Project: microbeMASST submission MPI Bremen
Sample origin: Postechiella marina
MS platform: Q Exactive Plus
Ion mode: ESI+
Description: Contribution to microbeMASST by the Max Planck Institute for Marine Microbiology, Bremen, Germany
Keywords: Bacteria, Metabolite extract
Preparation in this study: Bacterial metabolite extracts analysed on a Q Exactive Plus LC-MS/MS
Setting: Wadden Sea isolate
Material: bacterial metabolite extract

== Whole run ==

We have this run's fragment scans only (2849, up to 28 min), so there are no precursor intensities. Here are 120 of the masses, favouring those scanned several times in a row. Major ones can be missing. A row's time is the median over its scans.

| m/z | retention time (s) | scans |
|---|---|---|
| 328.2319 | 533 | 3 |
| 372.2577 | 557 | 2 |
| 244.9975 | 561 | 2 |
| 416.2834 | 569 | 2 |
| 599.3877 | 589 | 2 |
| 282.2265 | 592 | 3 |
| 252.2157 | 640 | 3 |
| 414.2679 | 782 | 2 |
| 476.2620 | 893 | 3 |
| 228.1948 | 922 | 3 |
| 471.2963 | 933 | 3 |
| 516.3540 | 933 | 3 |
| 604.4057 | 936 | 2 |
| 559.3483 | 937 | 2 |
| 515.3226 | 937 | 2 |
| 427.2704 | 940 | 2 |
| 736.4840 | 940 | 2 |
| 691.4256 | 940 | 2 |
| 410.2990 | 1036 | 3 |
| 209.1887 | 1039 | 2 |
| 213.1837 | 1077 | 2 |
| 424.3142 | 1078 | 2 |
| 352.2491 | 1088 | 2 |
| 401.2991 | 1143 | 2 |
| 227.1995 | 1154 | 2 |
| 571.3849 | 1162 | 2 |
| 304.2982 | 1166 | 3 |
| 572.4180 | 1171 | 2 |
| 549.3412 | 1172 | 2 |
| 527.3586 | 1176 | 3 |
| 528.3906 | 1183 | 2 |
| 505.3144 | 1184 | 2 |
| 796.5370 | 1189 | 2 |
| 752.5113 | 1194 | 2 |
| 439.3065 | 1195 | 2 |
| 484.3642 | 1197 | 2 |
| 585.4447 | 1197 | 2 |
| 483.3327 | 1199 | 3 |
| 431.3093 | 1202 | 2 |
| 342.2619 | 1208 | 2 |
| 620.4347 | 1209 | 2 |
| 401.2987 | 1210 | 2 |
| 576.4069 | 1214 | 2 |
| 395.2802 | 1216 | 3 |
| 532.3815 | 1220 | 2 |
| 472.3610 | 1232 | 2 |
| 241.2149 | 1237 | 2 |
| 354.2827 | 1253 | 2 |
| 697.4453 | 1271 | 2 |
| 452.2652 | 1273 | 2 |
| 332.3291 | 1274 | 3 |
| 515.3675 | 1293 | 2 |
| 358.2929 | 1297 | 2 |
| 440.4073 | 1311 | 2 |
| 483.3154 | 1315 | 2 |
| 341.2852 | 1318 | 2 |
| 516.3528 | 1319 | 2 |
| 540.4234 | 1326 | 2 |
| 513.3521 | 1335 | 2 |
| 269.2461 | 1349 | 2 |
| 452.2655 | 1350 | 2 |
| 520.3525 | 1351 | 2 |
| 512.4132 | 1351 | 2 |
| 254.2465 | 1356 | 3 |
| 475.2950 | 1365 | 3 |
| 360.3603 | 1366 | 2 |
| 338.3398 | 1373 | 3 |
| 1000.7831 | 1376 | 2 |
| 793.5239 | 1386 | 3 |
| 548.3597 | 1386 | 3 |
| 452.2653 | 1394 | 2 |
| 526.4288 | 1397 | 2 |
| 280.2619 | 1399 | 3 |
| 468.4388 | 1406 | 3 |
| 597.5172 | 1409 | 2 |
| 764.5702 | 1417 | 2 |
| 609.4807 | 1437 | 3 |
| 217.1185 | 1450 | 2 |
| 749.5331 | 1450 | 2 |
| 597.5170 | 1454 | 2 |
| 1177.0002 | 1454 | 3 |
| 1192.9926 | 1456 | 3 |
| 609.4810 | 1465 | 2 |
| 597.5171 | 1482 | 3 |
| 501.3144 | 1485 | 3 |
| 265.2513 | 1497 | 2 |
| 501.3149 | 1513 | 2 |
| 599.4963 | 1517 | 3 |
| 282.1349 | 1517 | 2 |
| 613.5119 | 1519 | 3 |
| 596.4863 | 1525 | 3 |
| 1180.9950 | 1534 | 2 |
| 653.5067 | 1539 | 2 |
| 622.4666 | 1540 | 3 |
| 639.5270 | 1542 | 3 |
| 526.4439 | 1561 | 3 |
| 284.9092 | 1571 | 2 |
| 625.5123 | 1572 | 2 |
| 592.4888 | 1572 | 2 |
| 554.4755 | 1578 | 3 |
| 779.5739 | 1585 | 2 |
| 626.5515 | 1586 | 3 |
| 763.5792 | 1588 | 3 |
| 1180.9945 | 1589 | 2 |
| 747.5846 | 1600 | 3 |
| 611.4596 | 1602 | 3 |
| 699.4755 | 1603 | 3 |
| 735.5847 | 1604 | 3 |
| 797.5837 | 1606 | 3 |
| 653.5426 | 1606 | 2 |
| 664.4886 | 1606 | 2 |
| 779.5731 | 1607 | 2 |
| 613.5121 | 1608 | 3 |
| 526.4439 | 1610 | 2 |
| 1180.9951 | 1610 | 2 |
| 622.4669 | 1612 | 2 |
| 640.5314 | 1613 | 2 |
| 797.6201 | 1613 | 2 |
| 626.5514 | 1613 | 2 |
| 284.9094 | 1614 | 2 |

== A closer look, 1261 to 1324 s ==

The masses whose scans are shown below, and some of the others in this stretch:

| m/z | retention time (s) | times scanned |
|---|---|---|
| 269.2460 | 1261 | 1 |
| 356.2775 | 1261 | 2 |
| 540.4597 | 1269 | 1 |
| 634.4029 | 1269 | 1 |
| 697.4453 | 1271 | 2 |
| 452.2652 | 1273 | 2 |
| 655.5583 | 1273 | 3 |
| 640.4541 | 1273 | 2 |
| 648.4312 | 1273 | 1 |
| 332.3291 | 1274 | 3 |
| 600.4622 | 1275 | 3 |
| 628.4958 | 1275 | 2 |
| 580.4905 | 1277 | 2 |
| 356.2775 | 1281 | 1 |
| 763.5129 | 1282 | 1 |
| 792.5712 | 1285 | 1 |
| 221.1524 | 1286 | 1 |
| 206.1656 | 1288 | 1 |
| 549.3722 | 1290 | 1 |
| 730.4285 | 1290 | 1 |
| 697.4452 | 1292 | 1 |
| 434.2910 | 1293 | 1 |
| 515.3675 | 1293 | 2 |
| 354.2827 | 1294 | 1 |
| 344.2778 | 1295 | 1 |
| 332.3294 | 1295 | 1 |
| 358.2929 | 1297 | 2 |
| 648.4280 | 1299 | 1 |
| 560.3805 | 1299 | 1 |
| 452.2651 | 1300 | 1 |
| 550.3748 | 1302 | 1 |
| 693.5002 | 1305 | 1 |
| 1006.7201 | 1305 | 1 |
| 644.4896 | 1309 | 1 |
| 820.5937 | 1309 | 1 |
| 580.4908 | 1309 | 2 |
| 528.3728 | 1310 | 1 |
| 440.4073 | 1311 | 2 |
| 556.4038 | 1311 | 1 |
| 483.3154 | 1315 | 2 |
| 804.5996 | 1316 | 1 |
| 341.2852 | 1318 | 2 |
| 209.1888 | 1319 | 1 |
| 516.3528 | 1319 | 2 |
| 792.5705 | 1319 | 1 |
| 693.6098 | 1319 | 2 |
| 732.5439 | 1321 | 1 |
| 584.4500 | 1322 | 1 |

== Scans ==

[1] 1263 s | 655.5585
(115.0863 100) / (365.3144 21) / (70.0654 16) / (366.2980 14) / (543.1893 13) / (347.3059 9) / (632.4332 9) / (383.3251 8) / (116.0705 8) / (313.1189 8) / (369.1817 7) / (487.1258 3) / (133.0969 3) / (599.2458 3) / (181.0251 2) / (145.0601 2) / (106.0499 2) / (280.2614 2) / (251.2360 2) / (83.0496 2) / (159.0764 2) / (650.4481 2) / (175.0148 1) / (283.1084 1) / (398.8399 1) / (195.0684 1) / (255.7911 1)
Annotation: Likely formula C38H74N2O6 ([M+H]+, ion C38H75N2O6+). Likely class: Carboxylic acids and derivatives.
Annotated peaks:
  383.3251 C22H43N2O3+
  366.2980 C22H40NO3+
  365.3144 C22H41N2O2+
  347.3059 C22H39N2O+
  116.0705 C5H10NO2+
  115.0863 C5H11N2O+
  70.0654 C4H8N+
Possible structures for C38H74N2O6 [M+H]+ (probability):
  CC(C)CCCCCCCCCCCC(CC(=O)NC(CCCN)C(=O)O)OC(=O)CC(O)CCCCCCCCCCC(C)C (in silico), p=0.09
  CC(C)CCCCCCCCCCCC(O)CC(=O)NC(CCCN)C(=O)OC(CCCCCCCCCCC(C)C)CC(=O)O (in silico), p=0.07
  not listed, p=0.84

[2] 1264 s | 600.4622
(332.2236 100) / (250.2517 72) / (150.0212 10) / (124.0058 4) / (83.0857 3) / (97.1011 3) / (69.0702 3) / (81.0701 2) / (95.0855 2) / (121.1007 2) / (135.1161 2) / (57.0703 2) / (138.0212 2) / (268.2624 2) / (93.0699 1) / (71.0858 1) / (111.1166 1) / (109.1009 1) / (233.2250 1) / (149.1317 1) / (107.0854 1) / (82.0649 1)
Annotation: The ion is C34H66NO5S+. Likely class: Fatty Acyls.
Annotated peaks:
  332.2236 C17H34NO3S+
  250.2517 C17H32N+
  150.0212 C4H8NO3S+
Possible structures (probability):
  Flavocristamide A, CC(C)CCCCCCCCCC=CC(O)C(CS(=O)(=O)O)NC(=O)CC(O)CCCCCCCCCCCC(C)C as [M+H-H2O]+, p=0.19
  CCCCCCCC=CCCCCCCCC(=O)NC(CS(=O)(=O)O)C(O)C=CCCCCCCCCCCCC as [M+H]+, p=0.05
  not listed, p=0.76

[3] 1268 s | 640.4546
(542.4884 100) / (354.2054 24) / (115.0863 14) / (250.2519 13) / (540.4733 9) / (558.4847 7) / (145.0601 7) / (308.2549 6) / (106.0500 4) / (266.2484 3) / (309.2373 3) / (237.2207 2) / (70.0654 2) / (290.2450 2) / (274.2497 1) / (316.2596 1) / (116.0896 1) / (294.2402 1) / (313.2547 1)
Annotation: Ion formula probably C34H67NNaO6S+.
Annotated peaks:
  558.4847 C34H65NNaO3+ loss of H2O3S
  542.4884 C34H65NNaO2+ loss of H2O4S
  354.2054 C17H33NNaO3S+
  308.2549 C17H35NNaO2+
  250.2519 C17H32N+
Possible structures for C34H67NO6S [M+Na]+ (probability):
  Flavocristamide A, CC(C)CCCCCCCCCC=CC(O)C(CS(=O)(=O)O)NC(=O)CC(O)CCCCCCCCCCCC(C)C, p=0.38
  not listed, p=0.62

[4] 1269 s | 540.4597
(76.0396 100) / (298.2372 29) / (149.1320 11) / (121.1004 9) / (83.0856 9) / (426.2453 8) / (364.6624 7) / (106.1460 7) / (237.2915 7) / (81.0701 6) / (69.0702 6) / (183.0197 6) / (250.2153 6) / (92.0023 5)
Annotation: Tentatively CC(C)CCCCCCCCCCCC(=O)OC(CCCCCCCCCC(C)C)CC(=O)NCC(=O)O or a related isomer (C32H61NO5, [M+H]+). Likely class: Carboxylic acids and derivatives.
Annotated peaks:
  298.2372 C17H32NO3+
  250.2153 C16H28NO+
  149.1320 C11H17+
  121.1004 C9H13+
  83.0856 C6H11+
  81.0701 C6H9+
  76.0396 C2H6NO2+
  69.0702 C5H9+
Possible structures for C32H61NO5 [M+H]+ (probability):
  CC(C)CCCCCCCCCCCC(=O)OC(CCCCCCCCCC(C)C)CC(=O)NCC(=O)O, p=0.13
  2-(8-pentadecanoyloxypentadecanoylamino)acetic acid, CCCCCCCCCCCCCCC(=O)OC(CCCCCCC)CCCCCCC(=O)NCC(=O)O, p=0.08
  2-(8-tetradecanoyloxyhexadecanoylamino)acetic acid, CCCCCCCCCCCCCC(=O)OC(CCCCCCCC)CCCCCCC(=O)NCC(=O)O, p=0.05
  CC(C)CCCCCCCCCCC(=O)OC(CCCCCCCCCCC(C)C)CC(=O)NCC(=O)O, p=0.04
  not listed, p=0.70

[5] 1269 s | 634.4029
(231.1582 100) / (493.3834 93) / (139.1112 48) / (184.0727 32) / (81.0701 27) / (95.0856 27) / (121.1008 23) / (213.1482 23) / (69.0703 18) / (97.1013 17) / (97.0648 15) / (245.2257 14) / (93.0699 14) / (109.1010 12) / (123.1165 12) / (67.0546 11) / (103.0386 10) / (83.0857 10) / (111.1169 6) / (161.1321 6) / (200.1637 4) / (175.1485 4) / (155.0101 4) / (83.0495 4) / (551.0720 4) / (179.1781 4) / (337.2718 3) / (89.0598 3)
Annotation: Ion formula probably C32H61NO9P+. Likely class: Glycerophospholipids. A better scan would help confirm this.
Annotated peaks:
  245.2257 C18H29+
  231.1582 C12H23O4+
  213.1482 C12H21O3+
  200.1637 C11H22NO2+
  184.0727 C5H15NO4P+
  175.1485 C13H19+
  161.1321 C12H17+
  139.1112 C9H15O+
  123.1165 C9H15+
  121.1008 C9H13+
  111.1169 C8H15+
  109.1010 C8H13+
  103.0386 C4H7O3+
  97.1013 C7H13+
  97.0648 C6H9O+
  95.0856 C7H11+
  93.0699 C7H9+
  83.0857 C6H11+
  81.0701 C6H9+
  69.0703 C5H9+
  67.0546 C5H7+

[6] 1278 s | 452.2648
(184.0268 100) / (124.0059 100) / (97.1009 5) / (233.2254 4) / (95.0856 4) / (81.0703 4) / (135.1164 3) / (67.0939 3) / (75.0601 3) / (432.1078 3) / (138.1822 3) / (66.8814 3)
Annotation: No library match. Formula candidates: C21H42NO7S+ 0.74. Under C21H42NO7S+: fragment formulas: 233.2254 C17H29+, 184.0268 C4H10NO5S+, 124.0059 C2H6NO3S+, 97.1009 C7H13+.

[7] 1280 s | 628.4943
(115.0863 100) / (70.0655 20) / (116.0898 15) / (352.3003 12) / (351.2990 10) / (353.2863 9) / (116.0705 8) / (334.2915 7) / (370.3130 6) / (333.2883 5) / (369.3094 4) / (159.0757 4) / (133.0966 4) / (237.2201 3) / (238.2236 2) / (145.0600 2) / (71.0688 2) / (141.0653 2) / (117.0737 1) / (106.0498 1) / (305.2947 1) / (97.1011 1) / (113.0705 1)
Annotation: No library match. No formula scored well. By mass alone: 116.0705 C5H10NO2+, 115.0863 C5H11N2O+, 70.0655 C4H8N+. Possible markers: 70.0655 (proline immonium).

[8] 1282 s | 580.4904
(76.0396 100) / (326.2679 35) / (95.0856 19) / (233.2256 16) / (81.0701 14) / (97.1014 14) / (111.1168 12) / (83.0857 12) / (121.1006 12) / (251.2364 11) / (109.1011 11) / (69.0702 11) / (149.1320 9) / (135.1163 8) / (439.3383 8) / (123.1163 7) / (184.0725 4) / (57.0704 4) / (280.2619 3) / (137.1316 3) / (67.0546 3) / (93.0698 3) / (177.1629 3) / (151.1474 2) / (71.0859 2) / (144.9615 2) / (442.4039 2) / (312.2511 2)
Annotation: Tentatively 2-[9-[(Z)-hexadec-9-enoyl]oxyheptadecanoylamino]acetic acid, CCCCCCC=CCCCCCCCC(=O)OC(CCCCCCCC)CCCCCCCC(=O)NCC(=O)O or a related isomer (C35H65NO5, [M+H]+). Likely class: Carboxylic acids and derivatives.
Annotated peaks:
  326.2679 C19H36NO3+
  251.2364 C17H31O+
  233.2256 C17H29+
  149.1320 C11H17+
  135.1163 C10H15+
  123.1163 C9H15+
  121.1006 C9H13+
  111.1168 C8H15+
  109.1011 C8H13+
  97.1014 C7H13+
  95.0856 C7H11+
  83.0857 C6H11+
  81.0701 C6H9+
  76.0396 C2H6NO2+
  69.0702 C5H9+
Possible structures for C35H65NO5 [M+H]+ (probability):
  2-[9-[(Z)-hexadec-9-enoyl]oxyheptadecanoylamino]acetic acid, CCCCCCC=CCCCCCCCC(=O)OC(CCCCCCCC)CCCCCCCC(=O)NCC(=O)O, p=0.21
  2-[8-[(Z)-heptadec-9-enoyl]oxyhexadecanoylamino]acetic acid, CCCCCCCC=CCCCCCCCC(=O)OC(CCCCCCCC)CCCCCCC(=O)NCC(=O)O, p=0.09
  not listed, p=0.70

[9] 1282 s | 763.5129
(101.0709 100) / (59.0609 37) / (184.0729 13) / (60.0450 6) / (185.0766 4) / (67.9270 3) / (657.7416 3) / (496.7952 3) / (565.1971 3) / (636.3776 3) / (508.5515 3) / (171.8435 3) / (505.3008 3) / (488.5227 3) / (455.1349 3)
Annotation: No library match. No formula scored well. By mass alone: 101.0709 C4H9N2O+, 60.0450 C2H6NO+, 59.0609 C2H7N2+.

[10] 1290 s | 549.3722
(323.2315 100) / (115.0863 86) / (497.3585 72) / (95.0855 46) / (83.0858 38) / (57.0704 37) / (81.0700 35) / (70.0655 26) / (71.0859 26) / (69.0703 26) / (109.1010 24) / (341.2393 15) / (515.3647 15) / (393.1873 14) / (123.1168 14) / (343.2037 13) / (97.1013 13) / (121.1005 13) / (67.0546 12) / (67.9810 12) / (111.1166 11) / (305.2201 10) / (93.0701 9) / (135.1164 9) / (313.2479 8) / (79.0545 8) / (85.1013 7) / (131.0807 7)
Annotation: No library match. No formula scored well. By mass alone: 135.1164 C10H15+, 131.0807 C5H11N2O2+, 123.1168 C9H15+, 121.1005 C9H13+, 115.0863 C5H11N2O+, 111.1166 C8H15+, 109.1010 C8H13+, 97.1013 C7H13+, 95.0855 C7H11+, 93.0701 C7H9+, 85.1013 C6H13+, 83.0858 C6H11+, 81.0700 C6H9+, 79.0545 C6H7+, 71.0859 C5H11+, 70.0655 C4H8N+, 69.0703 C5H9+, 67.0546 C5H7+, 57.0704 C4H9+. Possible markers: 70.0655 (proline immonium).

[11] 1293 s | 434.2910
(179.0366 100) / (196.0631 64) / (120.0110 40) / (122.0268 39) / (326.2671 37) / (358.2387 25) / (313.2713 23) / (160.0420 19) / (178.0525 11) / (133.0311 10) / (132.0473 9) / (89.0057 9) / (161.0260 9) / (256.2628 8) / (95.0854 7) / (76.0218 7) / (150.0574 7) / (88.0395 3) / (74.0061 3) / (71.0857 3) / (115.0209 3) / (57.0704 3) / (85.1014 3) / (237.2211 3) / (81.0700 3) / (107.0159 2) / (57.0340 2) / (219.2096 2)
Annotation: Tentatively CCCCCCCCCCCCCCCC(=O)NC(CSCC(O)CO)C(=O)O or a related isomer (C22H43NO5S, [M+H]+). Likely class: Carboxylic acids and derivatives.
Annotated peaks:
  326.2671 C19H36NO3+ loss of C3H8O2S
  256.2628 C16H34NO+ loss of C6H10O4S
  196.0631 C6H14NO4S+
  179.0366 C6H11O4S+
  178.0525 C6H12NO3S+
  161.0260 C6H9O3S+
  160.0420 C6H10NO2S+
  150.0574 C5H12NO2S+
  133.0311 C5H9O2S+
  132.0473 C5H10NOS+
  122.0268 C3H8NO2S+
  120.0110 C3H6NO2S+
  95.0854 C7H11+
  89.0057 C3H5OS+
  76.0218 C2H6NS+

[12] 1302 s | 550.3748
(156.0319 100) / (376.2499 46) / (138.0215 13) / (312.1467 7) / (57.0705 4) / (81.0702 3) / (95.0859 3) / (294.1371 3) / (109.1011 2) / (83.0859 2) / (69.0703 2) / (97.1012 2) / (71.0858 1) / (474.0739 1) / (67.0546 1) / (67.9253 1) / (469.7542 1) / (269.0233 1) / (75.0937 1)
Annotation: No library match. Formula candidates: C28H56NO7S+ 0.18.

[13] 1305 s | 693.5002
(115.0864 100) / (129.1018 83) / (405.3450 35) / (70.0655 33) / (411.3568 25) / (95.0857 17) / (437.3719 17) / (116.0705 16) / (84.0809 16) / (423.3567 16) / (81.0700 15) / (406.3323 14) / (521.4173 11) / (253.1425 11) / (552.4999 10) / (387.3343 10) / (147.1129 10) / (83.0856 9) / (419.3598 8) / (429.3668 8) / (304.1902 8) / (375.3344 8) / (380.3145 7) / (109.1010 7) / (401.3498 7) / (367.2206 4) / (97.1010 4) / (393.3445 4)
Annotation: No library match. Formula candidates: C39H69N2O8+ 0.35. By mass alone: 147.1129 C6H15N2O2+, 129.1018 C6H13N2O+, 116.0705 C5H10NO2+, 115.0864 C5H11N2O+, 109.1010 C8H13+, 95.0857 C7H11+, 84.0809 C5H10N+, 83.0856 C6H11+, 81.0700 C6H9+, 70.0655 C4H8N+. Possible markers: 84.0809 (lysine or pipecolate immonium), 70.0655 (proline immonium).

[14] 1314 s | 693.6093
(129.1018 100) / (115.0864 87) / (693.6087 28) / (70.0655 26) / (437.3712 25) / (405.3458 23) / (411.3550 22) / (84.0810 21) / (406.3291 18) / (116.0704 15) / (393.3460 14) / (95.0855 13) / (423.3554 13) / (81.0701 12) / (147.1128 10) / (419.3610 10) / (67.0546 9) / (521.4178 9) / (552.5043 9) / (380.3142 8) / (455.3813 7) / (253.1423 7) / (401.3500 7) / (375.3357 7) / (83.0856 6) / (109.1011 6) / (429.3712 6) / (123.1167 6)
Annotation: Likely formula C42H80N2O5 ([M+H]+, ion C42H81N2O5+). Likely class: Carboxylic acids and derivatives.
Annotated peaks:
  693.6087 C42H81N2O5+ (precursor)
  521.4178 C32H57O5+ loss of C10H24N2
  437.3712 C26H49N2O3+
  419.3610 C26H47N2O2+
  406.3291 C25H44NO3+
  405.3458 C25H45N2O2+
  393.3460 C24H45N2O2+
  380.3142 C23H42NO3+
  375.3357 C24H43N2O+
  253.1423 C14H21O4+
  147.1128 C6H15N2O2+
  129.1018 C6H13N2O+
  123.1167 C9H15+
  116.0704 C5H10NO2+
  115.0864 C5H11N2O+
  109.1011 C8H13+
  95.0855 C7H11+
  84.0810 C5H10N+
  83.0856 C6H11+
  81.0701 C6H9+
  70.0655 C4H8N+
  67.0546 C5H7+
Possible structures for C42H80N2O5 [M+H]+ (probability):
  CCCCCCCCC=CCCCCCCCC(=O)OC(CCCCCCCCCCCCCCC)CC(=O)NC(CCCCN)C(=O)O (in silico), p=0.07
  CCCCCCCCCCCCCCCC(CC(=O)NC(CCCN)C(=O)O)OC(=O)CCCCCCCCCC1CC1CCCCCC, p=0.03
  not listed, p=0.90

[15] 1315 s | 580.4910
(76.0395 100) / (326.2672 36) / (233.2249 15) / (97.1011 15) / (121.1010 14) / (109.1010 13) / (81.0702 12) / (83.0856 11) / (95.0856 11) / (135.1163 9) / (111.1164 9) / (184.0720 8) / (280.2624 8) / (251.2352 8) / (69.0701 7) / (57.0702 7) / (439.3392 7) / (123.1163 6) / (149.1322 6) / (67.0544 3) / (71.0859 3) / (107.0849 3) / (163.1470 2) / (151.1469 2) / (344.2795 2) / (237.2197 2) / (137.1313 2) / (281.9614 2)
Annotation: Tentatively 2-[9-[(Z)-hexadec-9-enoyl]oxyheptadecanoylamino]acetic acid, CCCCCCC=CCCCCCCCC(=O)OC(CCCCCCCC)CCCCCCCC(=O)NCC(=O)O or a related isomer (C35H65NO5, [M+H]+). Likely class: Carboxylic acids and derivatives.
Annotated peaks:
  439.3392 C26H47O5+ loss of C9H19N
  326.2672 C19H36NO3+
  280.2624 C18H34NO+
  149.1322 C11H17+
  135.1163 C10H15+
  123.1163 C9H15+
  121.1010 C9H13+
  111.1164 C8H15+
  109.1010 C8H13+
  97.1011 C7H13+
  95.0856 C7H11+
  83.0856 C6H11+
  81.0702 C6H9+
  76.0395 C2H6NO2+
  69.0701 C5H9+
  57.0702 C4H9+
Possible structures for C35H65NO5 [M+H]+ (probability):
  2-[9-[(Z)-hexadec-9-enoyl]oxyheptadecanoylamino]acetic acid, CCCCCCC=CCCCCCCCC(=O)OC(CCCCCCCC)CCCCCCCC(=O)NCC(=O)O, p=0.12
  2-[8-[(Z)-heptadec-9-enoyl]oxyhexadecanoylamino]acetic acid, CCCCCCCC=CCCCCCCCC(=O)OC(CCCCCCCC)CCCCCCC(=O)NCC(=O)O, p=0.07
  not listed, p=0.81

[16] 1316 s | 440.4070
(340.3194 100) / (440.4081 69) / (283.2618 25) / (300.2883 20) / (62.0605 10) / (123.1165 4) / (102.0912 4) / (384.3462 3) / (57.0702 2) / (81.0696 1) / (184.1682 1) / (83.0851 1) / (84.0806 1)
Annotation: Likely formula C27H53NO3 ([M+H]+, ion C27H54NO3+). Likely class: Fatty Acyls.
Annotated peaks:
  440.4081 C27H54NO3+ (precursor)
  340.3194 C21H42NO2+ loss of C6H12O
  300.2883 C18H38NO2+ loss of C9H16O
  283.2618 C18H35O2+ loss of C9H19NO
  62.0605 C2H8NO+
Possible structures for C27H53NO3 [M+H]+ (probability):
  CCCCCCCCCCCCCCCC(=O)OCCN1C(C)(C)CC(O)CC1(C)C (in silico), p=0.20
  not listed, p=0.80

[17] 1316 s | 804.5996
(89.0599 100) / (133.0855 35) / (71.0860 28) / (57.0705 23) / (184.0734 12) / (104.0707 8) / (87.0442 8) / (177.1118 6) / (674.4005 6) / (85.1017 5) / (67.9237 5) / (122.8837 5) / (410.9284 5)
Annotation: Likely formula C40H82O14 ([M+NH4]+, ion C40H86NO14+). Likely class: Organooxygen compounds.
Annotated peaks:
  177.1118 C8H17O4+
  133.0855 C6H13O3+
  89.0599 C4H9O2+
  87.0442 C4H7O2+
  85.1017 C6H13+
  71.0860 C5H11+
  57.0705 C4H9+

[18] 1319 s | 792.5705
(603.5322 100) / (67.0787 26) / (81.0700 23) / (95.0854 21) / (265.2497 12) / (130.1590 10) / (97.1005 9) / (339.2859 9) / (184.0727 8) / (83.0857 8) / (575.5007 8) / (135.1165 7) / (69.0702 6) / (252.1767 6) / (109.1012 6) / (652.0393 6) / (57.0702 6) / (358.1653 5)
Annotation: Lipid: PG 36:2 (C42H79O10P, [M+NH4]+).
Annotated peaks:
  603.5322 C39H71O4+
  575.5007 C37H67O4+
  358.1653 C20H24NO5+
  135.1165 C10H15+
  130.1590 C8H20N+
  109.1012 C8H13+
  97.1005 C7H13+
  95.0854 C7H11+
  83.0857 C6H11+
  81.0700 C6H9+
  69.0702 C5H9+
  57.0702 C4H9+

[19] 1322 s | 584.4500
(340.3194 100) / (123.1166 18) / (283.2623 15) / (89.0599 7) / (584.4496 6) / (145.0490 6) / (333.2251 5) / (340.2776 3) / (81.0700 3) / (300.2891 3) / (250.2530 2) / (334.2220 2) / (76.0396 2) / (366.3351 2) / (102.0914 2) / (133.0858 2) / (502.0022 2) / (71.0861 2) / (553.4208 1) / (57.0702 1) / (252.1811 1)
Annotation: Likely formula C33H61NO7 ([M+H]+, ion C33H62NO7+). Likely class: Fatty Acyls.
Annotated peaks:
  584.4496 C33H62NO7+ (precursor)
  340.3194 C21H42NO2+
  283.2623 C18H35O2+
  145.0490 C6H9O4+
  123.1166 C9H15+
Possible structures for C33H61NO7 [M+H]+ (probability):
  CCCCCCCCCCCCCCCC(=O)OCCN1C(C)(C)CC(OC(=O)CCC(=O)OCCO)CC1(C)C (in silico), p=0.19
  not listed, p=0.81

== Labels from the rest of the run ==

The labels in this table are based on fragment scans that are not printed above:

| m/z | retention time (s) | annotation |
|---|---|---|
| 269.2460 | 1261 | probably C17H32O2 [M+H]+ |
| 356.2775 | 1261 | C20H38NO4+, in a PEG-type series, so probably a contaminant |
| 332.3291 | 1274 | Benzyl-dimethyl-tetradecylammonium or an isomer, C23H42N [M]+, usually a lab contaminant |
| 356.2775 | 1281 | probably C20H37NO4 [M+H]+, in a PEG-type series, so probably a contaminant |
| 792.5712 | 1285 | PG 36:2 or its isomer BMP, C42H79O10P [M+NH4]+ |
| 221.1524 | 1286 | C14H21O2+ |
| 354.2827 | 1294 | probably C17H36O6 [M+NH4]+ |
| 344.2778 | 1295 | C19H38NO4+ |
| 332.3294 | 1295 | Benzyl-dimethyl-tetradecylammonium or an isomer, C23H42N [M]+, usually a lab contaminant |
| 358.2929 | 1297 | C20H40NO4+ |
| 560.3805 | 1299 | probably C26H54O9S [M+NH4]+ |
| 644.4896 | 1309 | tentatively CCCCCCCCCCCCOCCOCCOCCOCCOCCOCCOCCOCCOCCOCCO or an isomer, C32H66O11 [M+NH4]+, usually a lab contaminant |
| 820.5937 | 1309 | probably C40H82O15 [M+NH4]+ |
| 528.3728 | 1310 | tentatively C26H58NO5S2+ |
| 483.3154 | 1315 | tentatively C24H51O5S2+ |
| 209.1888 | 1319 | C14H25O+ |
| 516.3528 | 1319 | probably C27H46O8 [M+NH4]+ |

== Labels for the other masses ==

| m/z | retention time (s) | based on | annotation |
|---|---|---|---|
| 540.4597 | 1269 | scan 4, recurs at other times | tentatively CC(C)CCCCCCCCCCCC(=O)OC(CCCCCCCCCC(C)C)CC(=O)NCC(=O)O or an isomer, C32H61NO5 [M+H]+ (perhaps background, or a peak's tail) |
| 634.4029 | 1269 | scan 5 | tentatively C32H61NO9P+ |
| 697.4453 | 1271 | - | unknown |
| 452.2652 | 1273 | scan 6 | unknown |
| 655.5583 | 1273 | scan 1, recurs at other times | probably C38H74N2O6 [M+H]+ (perhaps background, or a peak's tail) |
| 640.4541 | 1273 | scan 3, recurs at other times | tentatively C34H67NNaO6S+ (perhaps background, or a peak's tail) |
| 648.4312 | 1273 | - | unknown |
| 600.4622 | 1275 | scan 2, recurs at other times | C34H66NO5S+ (perhaps background, or a peak's tail) |
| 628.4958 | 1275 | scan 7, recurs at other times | unknown (perhaps background, or a peak's tail) |
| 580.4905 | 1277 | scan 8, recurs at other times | tentatively 2-[9-[(Z)-hexadec-9-enoyl]oxyheptadecanoylamino]acetic acid or an isomer, C35H65NO5 [M+H]+ (perhaps background, or a peak's tail) |
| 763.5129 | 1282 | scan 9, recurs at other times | unknown (perhaps background, or a peak's tail) |
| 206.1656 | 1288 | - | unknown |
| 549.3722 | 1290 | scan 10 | unknown |
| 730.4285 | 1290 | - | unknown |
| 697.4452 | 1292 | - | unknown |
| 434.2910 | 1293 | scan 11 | tentatively CCCCCCCCCCCCCCCC(=O)NC(CSCC(O)CO)C(=O)O or an isomer, C22H43NO5S [M+H]+ |
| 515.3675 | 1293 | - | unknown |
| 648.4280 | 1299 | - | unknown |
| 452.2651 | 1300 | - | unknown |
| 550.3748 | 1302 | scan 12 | unknown |
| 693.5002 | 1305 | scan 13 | unknown |
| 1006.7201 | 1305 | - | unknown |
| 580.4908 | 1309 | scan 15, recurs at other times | tentatively 2-[9-[(Z)-hexadec-9-enoyl]oxyheptadecanoylamino]acetic acid or an isomer, C35H65NO5 [M+H]+ (perhaps background, or a peak's tail) |
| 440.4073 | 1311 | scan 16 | probably C27H53NO3 [M+H]+ |
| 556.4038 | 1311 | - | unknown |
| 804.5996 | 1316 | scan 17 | probably C40H82O14 [M+NH4]+ |
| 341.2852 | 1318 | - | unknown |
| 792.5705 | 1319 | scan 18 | PG 36:2 or its isomer BMP, C42H79O10P [M+NH4]+ |
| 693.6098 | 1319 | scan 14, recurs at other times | probably C42H80N2O5 [M+H]+ (perhaps background, or a peak's tail) |
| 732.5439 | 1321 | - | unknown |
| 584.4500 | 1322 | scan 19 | probably C33H61NO7 [M+H]+ |